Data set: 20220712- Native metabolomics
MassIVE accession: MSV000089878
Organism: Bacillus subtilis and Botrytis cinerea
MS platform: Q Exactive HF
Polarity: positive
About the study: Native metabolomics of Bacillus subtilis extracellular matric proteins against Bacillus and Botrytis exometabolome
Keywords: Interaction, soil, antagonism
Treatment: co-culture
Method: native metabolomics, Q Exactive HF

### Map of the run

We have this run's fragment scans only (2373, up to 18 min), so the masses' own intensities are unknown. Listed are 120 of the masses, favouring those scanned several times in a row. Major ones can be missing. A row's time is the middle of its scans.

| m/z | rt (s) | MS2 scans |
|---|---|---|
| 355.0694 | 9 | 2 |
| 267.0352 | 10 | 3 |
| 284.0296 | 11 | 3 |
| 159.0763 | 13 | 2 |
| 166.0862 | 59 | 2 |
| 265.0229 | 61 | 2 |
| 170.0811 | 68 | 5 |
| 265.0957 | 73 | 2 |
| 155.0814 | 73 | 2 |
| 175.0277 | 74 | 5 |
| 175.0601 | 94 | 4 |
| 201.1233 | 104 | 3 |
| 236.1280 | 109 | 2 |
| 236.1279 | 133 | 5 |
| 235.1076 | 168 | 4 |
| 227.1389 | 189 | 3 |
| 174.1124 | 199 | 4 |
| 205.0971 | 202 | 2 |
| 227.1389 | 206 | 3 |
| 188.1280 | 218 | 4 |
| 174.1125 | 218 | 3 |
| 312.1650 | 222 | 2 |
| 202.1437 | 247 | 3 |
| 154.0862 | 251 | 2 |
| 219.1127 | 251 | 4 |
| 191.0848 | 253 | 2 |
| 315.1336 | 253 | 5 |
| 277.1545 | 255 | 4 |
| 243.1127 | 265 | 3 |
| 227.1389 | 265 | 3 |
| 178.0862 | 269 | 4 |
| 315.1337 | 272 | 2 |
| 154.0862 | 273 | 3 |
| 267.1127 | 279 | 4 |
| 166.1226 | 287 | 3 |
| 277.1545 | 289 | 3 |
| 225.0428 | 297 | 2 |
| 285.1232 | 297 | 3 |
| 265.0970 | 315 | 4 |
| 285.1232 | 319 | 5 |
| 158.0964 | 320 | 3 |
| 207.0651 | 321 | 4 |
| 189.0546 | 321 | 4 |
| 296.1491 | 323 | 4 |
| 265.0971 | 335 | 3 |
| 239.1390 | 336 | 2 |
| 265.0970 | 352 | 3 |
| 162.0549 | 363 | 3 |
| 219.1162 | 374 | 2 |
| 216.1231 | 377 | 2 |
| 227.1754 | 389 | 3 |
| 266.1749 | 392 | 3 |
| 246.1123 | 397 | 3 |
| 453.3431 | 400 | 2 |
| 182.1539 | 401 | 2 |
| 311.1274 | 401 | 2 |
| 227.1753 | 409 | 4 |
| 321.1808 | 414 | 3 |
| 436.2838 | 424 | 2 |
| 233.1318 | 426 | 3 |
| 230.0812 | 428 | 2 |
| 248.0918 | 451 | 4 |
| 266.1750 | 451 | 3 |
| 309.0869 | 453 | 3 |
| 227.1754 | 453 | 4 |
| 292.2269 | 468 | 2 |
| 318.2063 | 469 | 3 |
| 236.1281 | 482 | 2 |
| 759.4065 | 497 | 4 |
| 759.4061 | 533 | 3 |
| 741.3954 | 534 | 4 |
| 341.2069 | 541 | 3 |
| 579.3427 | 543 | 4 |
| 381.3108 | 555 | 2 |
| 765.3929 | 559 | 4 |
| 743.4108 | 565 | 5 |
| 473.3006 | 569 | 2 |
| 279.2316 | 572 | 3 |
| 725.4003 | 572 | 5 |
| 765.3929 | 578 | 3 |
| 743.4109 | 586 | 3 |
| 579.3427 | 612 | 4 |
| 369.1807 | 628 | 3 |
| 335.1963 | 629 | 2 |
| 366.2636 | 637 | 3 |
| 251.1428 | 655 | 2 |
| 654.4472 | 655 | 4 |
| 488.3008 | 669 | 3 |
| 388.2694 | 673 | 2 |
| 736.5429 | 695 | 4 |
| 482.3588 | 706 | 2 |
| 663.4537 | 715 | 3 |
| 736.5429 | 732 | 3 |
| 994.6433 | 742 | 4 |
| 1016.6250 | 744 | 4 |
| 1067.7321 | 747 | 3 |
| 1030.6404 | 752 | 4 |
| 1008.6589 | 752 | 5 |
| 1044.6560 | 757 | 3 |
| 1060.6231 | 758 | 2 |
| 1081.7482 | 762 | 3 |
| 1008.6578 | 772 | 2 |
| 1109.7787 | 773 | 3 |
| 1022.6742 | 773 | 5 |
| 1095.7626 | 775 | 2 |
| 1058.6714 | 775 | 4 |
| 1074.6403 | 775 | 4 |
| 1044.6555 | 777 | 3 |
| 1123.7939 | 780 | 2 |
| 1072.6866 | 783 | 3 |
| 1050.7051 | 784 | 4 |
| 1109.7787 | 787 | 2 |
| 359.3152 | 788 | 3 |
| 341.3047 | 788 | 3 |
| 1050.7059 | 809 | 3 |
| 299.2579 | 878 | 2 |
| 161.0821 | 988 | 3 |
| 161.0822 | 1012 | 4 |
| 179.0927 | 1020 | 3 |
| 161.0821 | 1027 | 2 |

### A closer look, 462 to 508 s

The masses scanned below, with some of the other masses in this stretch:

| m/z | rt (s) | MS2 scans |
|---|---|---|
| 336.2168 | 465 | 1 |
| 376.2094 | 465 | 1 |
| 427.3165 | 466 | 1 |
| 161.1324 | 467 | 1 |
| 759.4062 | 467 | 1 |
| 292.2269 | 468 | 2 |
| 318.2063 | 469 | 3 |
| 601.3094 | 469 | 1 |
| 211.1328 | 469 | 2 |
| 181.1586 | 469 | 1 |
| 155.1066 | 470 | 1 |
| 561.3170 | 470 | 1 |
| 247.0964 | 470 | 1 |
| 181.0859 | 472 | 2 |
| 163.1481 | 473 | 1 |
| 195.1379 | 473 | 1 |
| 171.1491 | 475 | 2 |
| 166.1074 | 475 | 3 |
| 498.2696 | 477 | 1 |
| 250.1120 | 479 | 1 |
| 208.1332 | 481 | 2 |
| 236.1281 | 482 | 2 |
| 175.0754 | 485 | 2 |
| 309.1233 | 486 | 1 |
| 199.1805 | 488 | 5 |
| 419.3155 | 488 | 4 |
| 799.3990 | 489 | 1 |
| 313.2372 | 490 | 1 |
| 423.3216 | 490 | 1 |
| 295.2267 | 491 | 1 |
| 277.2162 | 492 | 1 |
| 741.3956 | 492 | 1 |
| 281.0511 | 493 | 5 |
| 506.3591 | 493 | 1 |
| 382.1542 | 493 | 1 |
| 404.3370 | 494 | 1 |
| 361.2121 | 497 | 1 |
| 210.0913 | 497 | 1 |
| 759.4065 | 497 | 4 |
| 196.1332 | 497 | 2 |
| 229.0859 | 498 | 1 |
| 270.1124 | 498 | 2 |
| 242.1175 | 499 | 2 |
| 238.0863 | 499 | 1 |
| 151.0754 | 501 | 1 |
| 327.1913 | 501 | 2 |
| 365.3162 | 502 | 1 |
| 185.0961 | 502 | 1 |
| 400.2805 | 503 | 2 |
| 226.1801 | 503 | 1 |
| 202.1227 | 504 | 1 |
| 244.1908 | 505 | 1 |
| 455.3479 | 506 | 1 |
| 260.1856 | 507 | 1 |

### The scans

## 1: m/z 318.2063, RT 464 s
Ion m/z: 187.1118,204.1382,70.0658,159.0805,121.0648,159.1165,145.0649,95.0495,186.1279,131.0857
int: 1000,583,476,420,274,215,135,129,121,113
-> Composition C19H28NO3+; not identified further.
Peaks:
- 204.1382: C13H18NO+ (loss of C6H10O2)
- 187.1118: C13H15O+ (loss of C6H13NO2)
- 186.1279: C13H16N+ (loss of C6H12O3)
- 159.1165: C12H15+ (loss of C7H13NO3)
- 159.0805: C11H11O+ (loss of C8H17NO2)
- 145.0649: C10H9O+ (loss of C9H19NO2)
- 131.0857: C10H11+ (loss of C9H17NO3)
- 121.0648: C8H9O+ (loss of C11H19NO2)
- 95.0495: C6H7O+
- 70.0658: C4H8N+

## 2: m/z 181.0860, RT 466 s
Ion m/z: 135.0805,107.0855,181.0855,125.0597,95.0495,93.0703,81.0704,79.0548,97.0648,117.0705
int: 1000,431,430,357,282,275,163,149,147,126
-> Composition C10H13O3+; not identified further.
Peaks:
- 181.0855: C10H13O3+ precursor
- 135.0805: C9H11O+ (loss of CH2O2)
- 125.0597: C7H9O2+ (loss of C3H4O)
- 117.0705: C9H9+ (loss of CH2O2 + H2O)
- 107.0855: C8H11+ (loss of C2H2O3)
- 97.0648: C6H9O+ (loss of C4H4O2)
- 95.0495: C6H7O+ (loss of C4H6O2)
- 93.0703: C7H9+ (loss of C3H4O3)
- 81.0704: C6H9+ (loss of C4H4O3)
- 79.0548: C6H7+ (loss of C4H6O3)

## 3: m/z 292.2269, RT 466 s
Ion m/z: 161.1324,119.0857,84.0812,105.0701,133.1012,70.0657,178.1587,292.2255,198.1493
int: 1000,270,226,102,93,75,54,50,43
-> Composition C18H30NO2+; not identified further.
Peaks:
- 292.2255: C18H30NO2+ precursor
- 198.1493: C11H20NO2+ (loss of C7H10)
- 178.1587: C12H20N+ (loss of C6H10O2)
- 161.1324: C12H17+ (loss of C6H13NO2)
- 133.1012: C10H13+ (loss of C8H17NO2)
- 119.0857: C9H11+ (loss of C9H19NO2)
- 105.0701: C8H9+ (loss of C10H21NO2)
- 84.0812: C5H10N+
- 70.0657: C4H8N+

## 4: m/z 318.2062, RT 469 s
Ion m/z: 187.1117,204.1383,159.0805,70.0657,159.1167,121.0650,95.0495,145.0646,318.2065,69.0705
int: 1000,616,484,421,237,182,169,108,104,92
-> Composition C19H28NO3+; not identified further.
Peaks:
- 318.2065: C19H28NO3+ precursor
- 204.1383: C13H18NO+ (loss of C6H10O2)
- 187.1117: C13H15O+ (loss of C6H13NO2)
- 159.1167: C12H15+ (loss of C7H13NO3)
- 159.0805: C11H11O+ (loss of C8H17NO2)
- 145.0646: C10H9O+ (loss of C9H19NO2)
- 121.0650: C8H9O+ (loss of C11H19NO2)
- 95.0495: C6H7O+
- 70.0657: C4H8N+
- 69.0705: C5H9+

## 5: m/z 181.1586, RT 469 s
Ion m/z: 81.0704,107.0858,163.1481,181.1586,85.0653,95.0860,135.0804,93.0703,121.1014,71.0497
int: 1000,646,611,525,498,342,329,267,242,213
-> Composition C12H21O+; not identified further.
Peaks:
- 181.1586: C12H21O+ precursor
- 163.1481: C12H19+ (loss of H2O)
- 121.1014: C9H13+ (loss of C3H8O)
- 107.0858: C8H11+ (loss of C4H10O)
- 95.0860: C7H11+ (loss of C5H10O)
- 93.0703: C7H9+ (loss of C5H12O)
- 85.0653: C5H9O+ (loss of C7H12)
- 81.0704: C6H9+ (loss of C6H12O)
- 71.0497: C4H7O+ (loss of C8H14)

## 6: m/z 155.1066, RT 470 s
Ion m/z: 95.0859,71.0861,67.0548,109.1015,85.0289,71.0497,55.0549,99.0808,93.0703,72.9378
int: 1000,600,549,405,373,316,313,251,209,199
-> Composition C9H15O2+; not identified further.
Peaks:
- 109.1015: C8H13+ (loss of CH2O2)
- 99.0808: C6H11O+ (loss of C3H4O)
- 95.0859: C7H11+ (loss of C2H4O2)
- 93.0703: C7H9+ (loss of C2H6O2)
- 85.0289: C4H5O2+ (loss of C5H10)
- 71.0861: C5H11+ (loss of C4H4O2)
- 71.0497: C4H7O+ (loss of C5H8O)
- 67.0548: C5H7+ (loss of C4H8O2)
- 55.0549: C4H7+ (loss of C5H8O2)

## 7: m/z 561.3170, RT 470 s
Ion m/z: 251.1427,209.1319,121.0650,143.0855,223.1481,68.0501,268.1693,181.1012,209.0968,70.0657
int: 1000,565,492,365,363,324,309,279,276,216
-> Fragments with one fitting formula: 143.0855 C11H11+, 121.0650 C8H9O+, 70.0657 C4H8N+, 68.0501 C4H6N+.

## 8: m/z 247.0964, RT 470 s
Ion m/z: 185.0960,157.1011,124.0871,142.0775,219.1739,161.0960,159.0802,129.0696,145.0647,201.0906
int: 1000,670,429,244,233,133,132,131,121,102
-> Composition C14H15O4+; not identified further.
Peaks:
- 201.0906: C13H13O2+ (loss of CH2O2)
- 185.0960: C13H13O+ (loss of CH2O3)
- 161.0960: C11H13O+ (loss of C3H2O3)
- 159.0802: C11H11O+ (loss of C3H4O3)
- 157.1011: C12H13+ (loss of C2H2O4)
- 145.0647: C10H9O+ (loss of C4H6O3)
- 142.0775: C11H10+•
- 129.0696: C10H9+ (loss of C4H6O4)

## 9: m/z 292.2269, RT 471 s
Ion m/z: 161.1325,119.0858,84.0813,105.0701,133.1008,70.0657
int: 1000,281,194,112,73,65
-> Composition C18H30NO2+; not identified further.
Peaks:
- 161.1325: C12H17+ (loss of C6H13NO2)
- 133.1008: C10H13+ (loss of C8H17NO2)
- 119.0858: C9H11+ (loss of C9H19NO2)
- 105.0701: C8H9+ (loss of C10H21NO2)
- 84.0813: C5H10N+
- 70.0657: C4H8N+

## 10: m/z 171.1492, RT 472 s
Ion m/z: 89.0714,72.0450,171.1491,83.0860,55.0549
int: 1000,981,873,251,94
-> C9H19N2O+; most likely C9H18N2O as [M+H]+. No structure assigned.
Structure candidates for C9H18N2O [M+H]+, most likely first:
- 3-Cyclohexyl-1,1-dimethylurea, CN(C)C(=O)NC1CCCCC1: 28%
- none of these: 72%
Peaks:
- 171.1491: C9H19N2O+ precursor
- 89.0714: C3H9N2O+ (loss of C6H10)
- 83.0860: C6H11+ (loss of C3H8N2O)
- 72.0450: C3H6NO+ (loss of C6H13N)
- 55.0549: C4H7+ (loss of C5H12N2O)

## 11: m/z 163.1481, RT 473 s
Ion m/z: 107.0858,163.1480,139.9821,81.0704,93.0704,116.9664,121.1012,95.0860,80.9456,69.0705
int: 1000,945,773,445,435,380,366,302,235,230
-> Composition C12H19+; not identified further.
Peaks:
- 163.1480: C12H19+ precursor
- 121.1012: C9H13+ (loss of C3H6)
- 107.0858: C8H11+ (loss of C4H8)
- 95.0860: C7H11+ (loss of C5H8)
- 93.0704: C7H9+ (loss of C5H10)
- 81.0704: C6H9+ (loss of C6H10)
- 69.0705: C5H9+ (loss of C7H10)

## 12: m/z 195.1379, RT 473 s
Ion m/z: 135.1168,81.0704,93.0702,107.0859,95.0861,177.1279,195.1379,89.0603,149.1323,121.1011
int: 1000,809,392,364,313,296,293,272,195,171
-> C12H19O2+; most likely C12H18O2 as [M+H]+. No structure assigned. Class: Lactones.
Peaks:
- 195.1379: C12H19O2+ precursor
- 177.1279: C12H17O+ (loss of H2O)
- 149.1323: C11H17+ (loss of CH2O2)
- 135.1168: C10H15+ (loss of C2H4O2)
- 121.1011: C9H13+ (loss of C3H6O2)
- 107.0859: C8H11+ (loss of C4H8O2)
- 95.0861: C7H11+ (loss of C5H8O2)
- 93.0702: C7H9+ (loss of C5H10O2)
- 81.0704: C6H9+ (loss of C6H10O2)

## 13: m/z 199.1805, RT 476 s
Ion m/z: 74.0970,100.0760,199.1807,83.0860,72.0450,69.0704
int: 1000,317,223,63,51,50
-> C11H23N2O+; most likely C11H22N2O as [M+H]+. No structure assigned. Class: Organic carbonic acids and derivatives.
Structure candidates for C11H22N2O [M+H]+, most likely first:
- 3-cyclohexyl-1,1-diethylurea, CCN(CC)C(=O)NC1CCCCC1: 20%
- none of these: 80%
Peaks:
- 199.1807: C11H23N2O+ precursor
- 100.0760: C5H10NO+ (loss of C6H13N)
- 83.0860: C6H11+ (loss of C5H12N2O)
- 74.0970: C4H12N+ (loss of C7H11NO)
- 72.0450: C3H6NO+ (loss of C8H17N)
- 69.0704: C5H9+ (loss of C6H14N2O)

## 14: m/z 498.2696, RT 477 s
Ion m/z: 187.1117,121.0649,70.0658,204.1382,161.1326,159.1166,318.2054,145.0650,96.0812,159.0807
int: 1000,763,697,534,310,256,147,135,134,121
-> Ranked ion formulas (unconfirmed): C25H40NO9+, score 0.80. Under C25H40NO9+: fragment formulas: 204.1382 C13H18NO+, 187.1117 C13H15O+, 161.1326 C12H17+, 159.1166 C12H15+, 159.0807 C11H11O+, 145.0650 C10H9O+, 121.0649 C8H9O+.

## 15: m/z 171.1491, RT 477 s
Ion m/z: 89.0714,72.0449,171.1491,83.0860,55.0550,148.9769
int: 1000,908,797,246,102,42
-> C9H19N2O+; most likely C9H18N2O as [M+H]+. No structure assigned.
Structure candidates for C9H18N2O [M+H]+, most likely first:
- 3-Cyclohexyl-1,1-dimethylurea, CN(C)C(=O)NC1CCCCC1: 28%
- none of these: 72%
Peaks:
- 171.1491: C9H19N2O+ precursor
- 89.0714: C3H9N2O+ (loss of C6H10)
- 83.0860: C6H11+ (loss of C3H8N2O)
- 72.0449: C3H6NO+ (loss of C6H13N)
- 55.0550: C4H7+ (loss of C5H12N2O)

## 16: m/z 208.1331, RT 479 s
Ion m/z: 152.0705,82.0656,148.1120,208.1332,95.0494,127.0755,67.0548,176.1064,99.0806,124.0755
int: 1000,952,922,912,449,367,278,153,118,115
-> Composition C12H18NO2+; not identified further.
Peaks:
- 208.1332: C12H18NO2+ precursor
- 176.1064: C11H14NO+ (loss of CH4O)
- 152.0705: C8H10NO2+ (loss of C4H8)
- 148.1120: C10H14N+ (loss of C2H4O2)
- 127.0755: C7H11O2+ (loss of C5H7N)
- 124.0755: C7H10NO+ (loss of C5H8O)
- 99.0806: C6H11O+ (loss of C6H7NO)
- 95.0494: C6H7O+ (loss of C6H11NO)
- 82.0656: C5H8N+ (loss of C7H10O2)
- 67.0548: C5H7+ (loss of C7H11NO2)

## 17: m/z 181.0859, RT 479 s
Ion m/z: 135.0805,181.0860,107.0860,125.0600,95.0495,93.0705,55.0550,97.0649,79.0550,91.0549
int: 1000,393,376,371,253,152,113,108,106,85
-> Composition C10H13O3+; not identified further.
Peaks:
- 181.0860: C10H13O3+ precursor
- 135.0805: C9H11O+ (loss of CH2O2)
- 125.0600: C7H9O2+ (loss of C3H4O)
- 107.0860: C8H11+ (loss of C2H2O3)
- 97.0649: C6H9O+ (loss of C4H4O2)
- 95.0495: C6H7O+ (loss of C4H6O2)
- 93.0705: C7H9+ (loss of C3H4O3)
- 91.0549: C7H7+ (loss of C3H6O3)
- 79.0550: C6H7+ (loss of C4H6O3)
- 55.0550: C4H7+ (loss of C6H6O3)

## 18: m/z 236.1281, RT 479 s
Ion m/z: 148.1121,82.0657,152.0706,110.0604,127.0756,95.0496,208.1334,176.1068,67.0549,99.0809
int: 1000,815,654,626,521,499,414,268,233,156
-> C13H18NO3+; most likely C13H17NO3 as [M+H]+. No structure assigned.
Peaks:
- 208.1334: C12H18NO2+ (loss of CO)
- 176.1068: C11H14NO+ (loss of C2H4O2)
- 152.0706: C8H10NO2+ (loss of C5H8O)
- 148.1121: C10H14N+ (loss of C3H4O3)
- 127.0756: C7H11O2+ (loss of C6H7NO)
- 110.0604: C6H8NO+ (loss of C7H10O2)
- 99.0809: C6H11O+ (loss of C7H7NO2)
- 95.0496: C6H7O+ (loss of C7H11NO2)
- 82.0657: C5H8N+ (loss of C8H10O3)
- 67.0549: C5H7+ (loss of C8H11NO3)

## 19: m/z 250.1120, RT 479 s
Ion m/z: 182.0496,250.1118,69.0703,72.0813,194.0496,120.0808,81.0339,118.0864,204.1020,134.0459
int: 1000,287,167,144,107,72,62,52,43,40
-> [M+H]+ of C11H15N5S; best candidate, uncertain: N-(3-methylbut-2-enyl)-2-methylsulfanyl-7H-purin-6-amine, CSc1nc(NCC=C(C)C)c2[nH]cnc2n1.
Structure candidates for C11H15N5S [M+H]+, most likely first:
- N-(3-methylbut-2-enyl)-2-methylsulfanyl-7H-purin-6-amine, CSc1nc(NCC=C(C)C)c2[nH]cnc2n1: 59%
- none of these: 41%
Peaks:
- 250.1118: C11H16N5S+ precursor
- 194.0496: C7H8N5S+ (loss of C4H8)
- 182.0496: C6H8N5S+ (loss of C5H8)
- 134.0459: C5H4N5+ (loss of C6H12S)
- 120.0808: C8H10N+ (loss of C3H6N4S)
- 72.0813: C4H10N+ (loss of C7H6N4S)
- 69.0703: C5H9+ (loss of C6H7N5S)

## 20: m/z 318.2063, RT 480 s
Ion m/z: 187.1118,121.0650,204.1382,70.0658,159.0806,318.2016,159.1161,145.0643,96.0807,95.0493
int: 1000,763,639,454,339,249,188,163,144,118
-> Composition C19H28NO3+; not identified further.
Peaks:
- 204.1382: C13H18NO+ (loss of C6H10O2)
- 187.1118: C13H15O+ (loss of C6H13NO2)
- 159.0806: C11H11O+ (loss of C8H17NO2)
- 145.0643: C10H9O+ (loss of C9H19NO2)
- 121.0650: C8H9O+ (loss of C11H19NO2)
- 96.0807: C6H10N+
- 95.0493: C6H7O+
- 70.0658: C4H8N+

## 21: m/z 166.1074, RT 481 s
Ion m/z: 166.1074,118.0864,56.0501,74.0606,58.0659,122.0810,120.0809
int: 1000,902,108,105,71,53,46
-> Composition C6H16NO4+; not identified further. Class: Organonitrogen compounds.
Peaks:
- 166.1074: C6H16NO4+ precursor
- 122.0810: C4H12NO3+ (loss of C2H4O)
- 118.0864: C5H12NO2+ (loss of CH4O2)
- 74.0606: C3H8NO+ (loss of C3H8O3)
- 58.0659: C3H8N+ (loss of C3H8O4)
- 56.0501: C3H6N+

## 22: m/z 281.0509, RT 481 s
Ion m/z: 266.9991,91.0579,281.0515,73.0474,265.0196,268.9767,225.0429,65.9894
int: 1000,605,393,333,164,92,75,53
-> Likely siloxane background ion.

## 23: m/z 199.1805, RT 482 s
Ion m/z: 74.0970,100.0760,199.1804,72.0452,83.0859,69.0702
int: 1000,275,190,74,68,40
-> C11H23N2O+; most likely C11H22N2O as [M+H]+. No structure assigned.
Structure candidates for C11H22N2O [M+H]+, most likely first:
- 3-cyclohexyl-1,1-diethylurea, CCN(CC)C(=O)NC1CCCCC1: 20%
- none of these: 80%
Peaks:
- 199.1804: C11H23N2O+ precursor
- 100.0760: C5H10NO+ (loss of C6H13N)
- 83.0859: C6H11+ (loss of C5H12N2O)
- 74.0970: C4H12N+ (loss of C7H11NO)
- 72.0452: C3H6NO+ (loss of C8H17N)
- 69.0702: C5H9+ (loss of C6H14N2O)

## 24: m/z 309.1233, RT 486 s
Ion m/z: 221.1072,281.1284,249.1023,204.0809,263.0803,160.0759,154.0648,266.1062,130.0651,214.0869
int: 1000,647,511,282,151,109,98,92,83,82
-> C18H17N2O3+; most likely C18H16N2O3 as [M+H]+. No structure assigned.
Peaks:
- 281.1284: C17H17N2O2+ (loss of CO)
- 249.1023: C16H13N2O+ (loss of C2H4O2)
- 221.1072: C15H13N2+ (loss of C3H4O3)
- 214.0869: C13H12NO2+ (loss of C5H5NO)
- 204.0809: C15H10N+ (loss of C3H7NO3)
- 160.0759: C10H10NO+ (loss of C8H7NO2)
- 154.0648: C11H8N+ (loss of C7H9NO3)
- 130.0651: C9H8N+ (loss of C9H9NO3)

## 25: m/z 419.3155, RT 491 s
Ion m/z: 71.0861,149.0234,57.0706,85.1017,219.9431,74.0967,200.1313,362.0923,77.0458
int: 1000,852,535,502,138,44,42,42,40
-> Fragments with one fitting formula: 85.1017 C6H13+, 71.0861 C5H11+.

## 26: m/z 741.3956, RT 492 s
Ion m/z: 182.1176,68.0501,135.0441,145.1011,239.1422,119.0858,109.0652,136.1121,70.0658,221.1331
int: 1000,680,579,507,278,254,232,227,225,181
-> Fragments with one fitting formula: 145.1011 C11H13+, 136.1121 C9H14N+, 119.0858 C9H11+, 109.0652 C7H9O+, 70.0658 C4H8N+, 68.0501 C4H6N+.

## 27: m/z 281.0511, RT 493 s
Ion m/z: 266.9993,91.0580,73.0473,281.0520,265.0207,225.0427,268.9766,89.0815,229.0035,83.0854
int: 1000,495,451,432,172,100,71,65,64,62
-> Likely siloxane background ion.

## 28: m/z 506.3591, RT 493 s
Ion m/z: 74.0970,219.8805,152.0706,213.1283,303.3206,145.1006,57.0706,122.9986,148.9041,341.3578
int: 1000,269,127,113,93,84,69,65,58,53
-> Fragments with one fitting formula: 152.0706 C8H10NO2+, 74.0970 C4H12N+. Ranked ion formulas (unconfirmed): C28H48N3O5+, score 0.11; C26H53NO6P+, score 0.09.

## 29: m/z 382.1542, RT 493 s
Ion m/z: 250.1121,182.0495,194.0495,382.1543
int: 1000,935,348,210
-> Likely CSc1nc(NCC=C(C)C)c2ncn(C3OC(CO)C(O)C3O)c2n1 (C16H23N5O4S, [M+H]+). Class: Purine nucleosides.
Structure candidates for C16H23N5O4S [M+H]+, most likely first:
- CSc1nc(NCC=C(C)C)c2ncn(C3OC(CO)C(O)C3O)c2n1: 78%
- none of these: 22%
Peaks:
- 382.1543: C16H24N5O4S+ precursor
- 250.1121: C11H16N5S+ from *n1cnc2c(NCC=C(C)C)nc(SC)nc21

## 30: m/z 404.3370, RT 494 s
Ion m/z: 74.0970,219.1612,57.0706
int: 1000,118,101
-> Fragments with one fitting formula: 74.0970 C4H12N+. Ranked ion formulas (unconfirmed): C22H46NO5+, score 0.43.

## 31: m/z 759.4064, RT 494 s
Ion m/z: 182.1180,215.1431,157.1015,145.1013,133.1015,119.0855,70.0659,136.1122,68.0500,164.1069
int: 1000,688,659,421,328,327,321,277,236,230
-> Fragments with one fitting formula: 164.1069 C10H14NO+, 157.1015 C12H13+, 145.1013 C11H13+, 136.1122 C9H14N+, 133.1015 C10H13+, 119.0855 C9H11+, 68.0500 C4H6N+.

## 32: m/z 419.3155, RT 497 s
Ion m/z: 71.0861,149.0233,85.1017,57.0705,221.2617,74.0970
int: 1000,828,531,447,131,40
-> Ranked ion formulas (unconfirmed): C26H43O4+, score 0.85. Top candidate: [M+H]+ of C26H42O4. Under C26H43O4+: fragments: 149.0233 C8H5O3+, 85.1017 C6H13+, 71.0861 C5H11+, 57.0705 C4H9+. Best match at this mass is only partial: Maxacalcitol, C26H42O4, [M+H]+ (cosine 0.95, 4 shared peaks).

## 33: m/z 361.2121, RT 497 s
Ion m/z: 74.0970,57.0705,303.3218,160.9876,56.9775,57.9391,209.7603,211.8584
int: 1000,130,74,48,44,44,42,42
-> Tentative composition C20H29N2O4+.
Peaks:
- 74.0970: C4H12N+
- 57.0705: C4H9+

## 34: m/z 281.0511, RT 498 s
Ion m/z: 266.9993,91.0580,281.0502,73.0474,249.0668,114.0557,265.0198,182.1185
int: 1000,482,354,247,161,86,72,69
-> Likely siloxane background ion.

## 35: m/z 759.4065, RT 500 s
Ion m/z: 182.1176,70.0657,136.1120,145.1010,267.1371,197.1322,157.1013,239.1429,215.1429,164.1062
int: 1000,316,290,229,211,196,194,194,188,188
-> Fragments with one fitting formula: 157.1013 C12H13+, 145.1010 C11H13+, 136.1120 C9H14N+, 70.0657 C4H8N+.

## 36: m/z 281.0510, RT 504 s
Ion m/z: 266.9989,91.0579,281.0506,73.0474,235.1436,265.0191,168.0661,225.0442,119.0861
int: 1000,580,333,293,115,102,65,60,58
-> Likely siloxane background ion.

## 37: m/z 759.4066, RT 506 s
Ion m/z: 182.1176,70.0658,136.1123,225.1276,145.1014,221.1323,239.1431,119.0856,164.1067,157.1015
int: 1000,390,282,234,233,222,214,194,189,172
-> Fragments with one fitting formula: 157.1015 C12H13+, 145.1014 C11H13+, 136.1123 C9H14N+, 119.0856 C9H11+, 70.0658 C4H8N+. Ranked ion formulas (unconfirmed): C40H59N2O12+, score 0.16.

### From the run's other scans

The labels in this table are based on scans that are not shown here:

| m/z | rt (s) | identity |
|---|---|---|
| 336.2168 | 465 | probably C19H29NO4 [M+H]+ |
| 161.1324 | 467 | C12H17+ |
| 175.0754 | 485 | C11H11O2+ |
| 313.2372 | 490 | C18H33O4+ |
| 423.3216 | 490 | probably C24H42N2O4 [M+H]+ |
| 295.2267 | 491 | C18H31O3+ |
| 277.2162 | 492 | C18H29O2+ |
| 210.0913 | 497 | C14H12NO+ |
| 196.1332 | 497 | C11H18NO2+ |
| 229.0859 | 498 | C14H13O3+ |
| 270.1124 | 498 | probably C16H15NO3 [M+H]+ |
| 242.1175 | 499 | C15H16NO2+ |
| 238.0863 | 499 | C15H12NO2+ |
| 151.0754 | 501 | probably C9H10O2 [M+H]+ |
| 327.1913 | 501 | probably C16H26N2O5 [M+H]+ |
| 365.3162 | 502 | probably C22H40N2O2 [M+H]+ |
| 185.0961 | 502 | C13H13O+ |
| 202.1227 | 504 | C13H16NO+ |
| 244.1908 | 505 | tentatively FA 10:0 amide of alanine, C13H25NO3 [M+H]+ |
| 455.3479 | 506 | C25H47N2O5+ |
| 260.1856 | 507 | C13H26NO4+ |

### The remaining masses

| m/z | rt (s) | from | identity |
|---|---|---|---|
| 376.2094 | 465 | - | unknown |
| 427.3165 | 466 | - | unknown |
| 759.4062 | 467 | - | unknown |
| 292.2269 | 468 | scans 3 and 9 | C18H30NO2+ |
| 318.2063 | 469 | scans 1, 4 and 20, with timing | probably [M+H-H2O]+ of the molecule that gives 336.2168 (C19H29NO4) |
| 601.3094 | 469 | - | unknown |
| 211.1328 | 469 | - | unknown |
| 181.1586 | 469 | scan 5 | C12H21O+ |
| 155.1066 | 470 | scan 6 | C9H15O2+ |
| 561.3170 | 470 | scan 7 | unknown |
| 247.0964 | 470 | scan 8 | C14H15O4+ |
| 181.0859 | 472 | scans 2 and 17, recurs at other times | C10H13O3+ (perhaps background, or a peak's tail) |
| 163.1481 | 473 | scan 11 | C12H19+ |
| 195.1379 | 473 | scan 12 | probably C12H18O2 [M+H]+ |
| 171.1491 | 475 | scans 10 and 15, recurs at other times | probably C9H18N2O [M+H]+ (perhaps background, or a peak's tail) |
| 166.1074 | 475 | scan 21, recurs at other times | C6H16NO4+ (perhaps background, or a peak's tail) |
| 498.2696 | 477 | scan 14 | unknown |
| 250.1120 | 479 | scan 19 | tentatively N-(3-methylbut-2-enyl)-2-methylsulfanyl-7H-purin-6-amine, C11H15N5S [M+H]+ |
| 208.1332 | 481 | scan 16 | C12H18NO2+ |
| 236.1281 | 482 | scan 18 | probably C13H17NO3 [M+H]+ |
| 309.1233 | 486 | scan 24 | probably C18H16N2O3 [M+H]+ |
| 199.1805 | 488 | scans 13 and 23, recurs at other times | probably C11H22N2O [M+H]+ (perhaps background, or a peak's tail) |
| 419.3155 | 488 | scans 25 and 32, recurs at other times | unknown (perhaps background, or a peak's tail) |
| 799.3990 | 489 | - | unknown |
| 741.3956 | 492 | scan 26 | unknown |
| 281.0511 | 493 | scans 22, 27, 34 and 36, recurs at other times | probably a siloxane background ion (perhaps background, or a peak's tail) |
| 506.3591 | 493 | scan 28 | unknown |
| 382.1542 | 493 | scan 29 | likely CSc1nc(NCC=C(C)C)c2ncn(C3OC(CO)C(O)C3O)c2n1, C16H23N5O4S [M+H]+ |
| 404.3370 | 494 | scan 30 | unknown |
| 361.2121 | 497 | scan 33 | tentatively C20H29N2O4+ |
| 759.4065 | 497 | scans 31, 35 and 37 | unknown |
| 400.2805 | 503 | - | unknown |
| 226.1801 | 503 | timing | probably [M+H-H2O]+ of the molecule that gives 244.1908 (tentatively FA 10:0 amide of alanine) |

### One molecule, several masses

- At 465 s, 2 masses probably come from one molecule, C19H29NO4: 336.2168 [M+H]+ and 318.2063 [M+H-H2O]+.
- At 505 s, 2 masses probably come from one molecule, tentatively FA 10:0 amide of alanine (C13H25NO3): 244.1908 [M+H]+ and 226.1801 [M+H-H2O]+.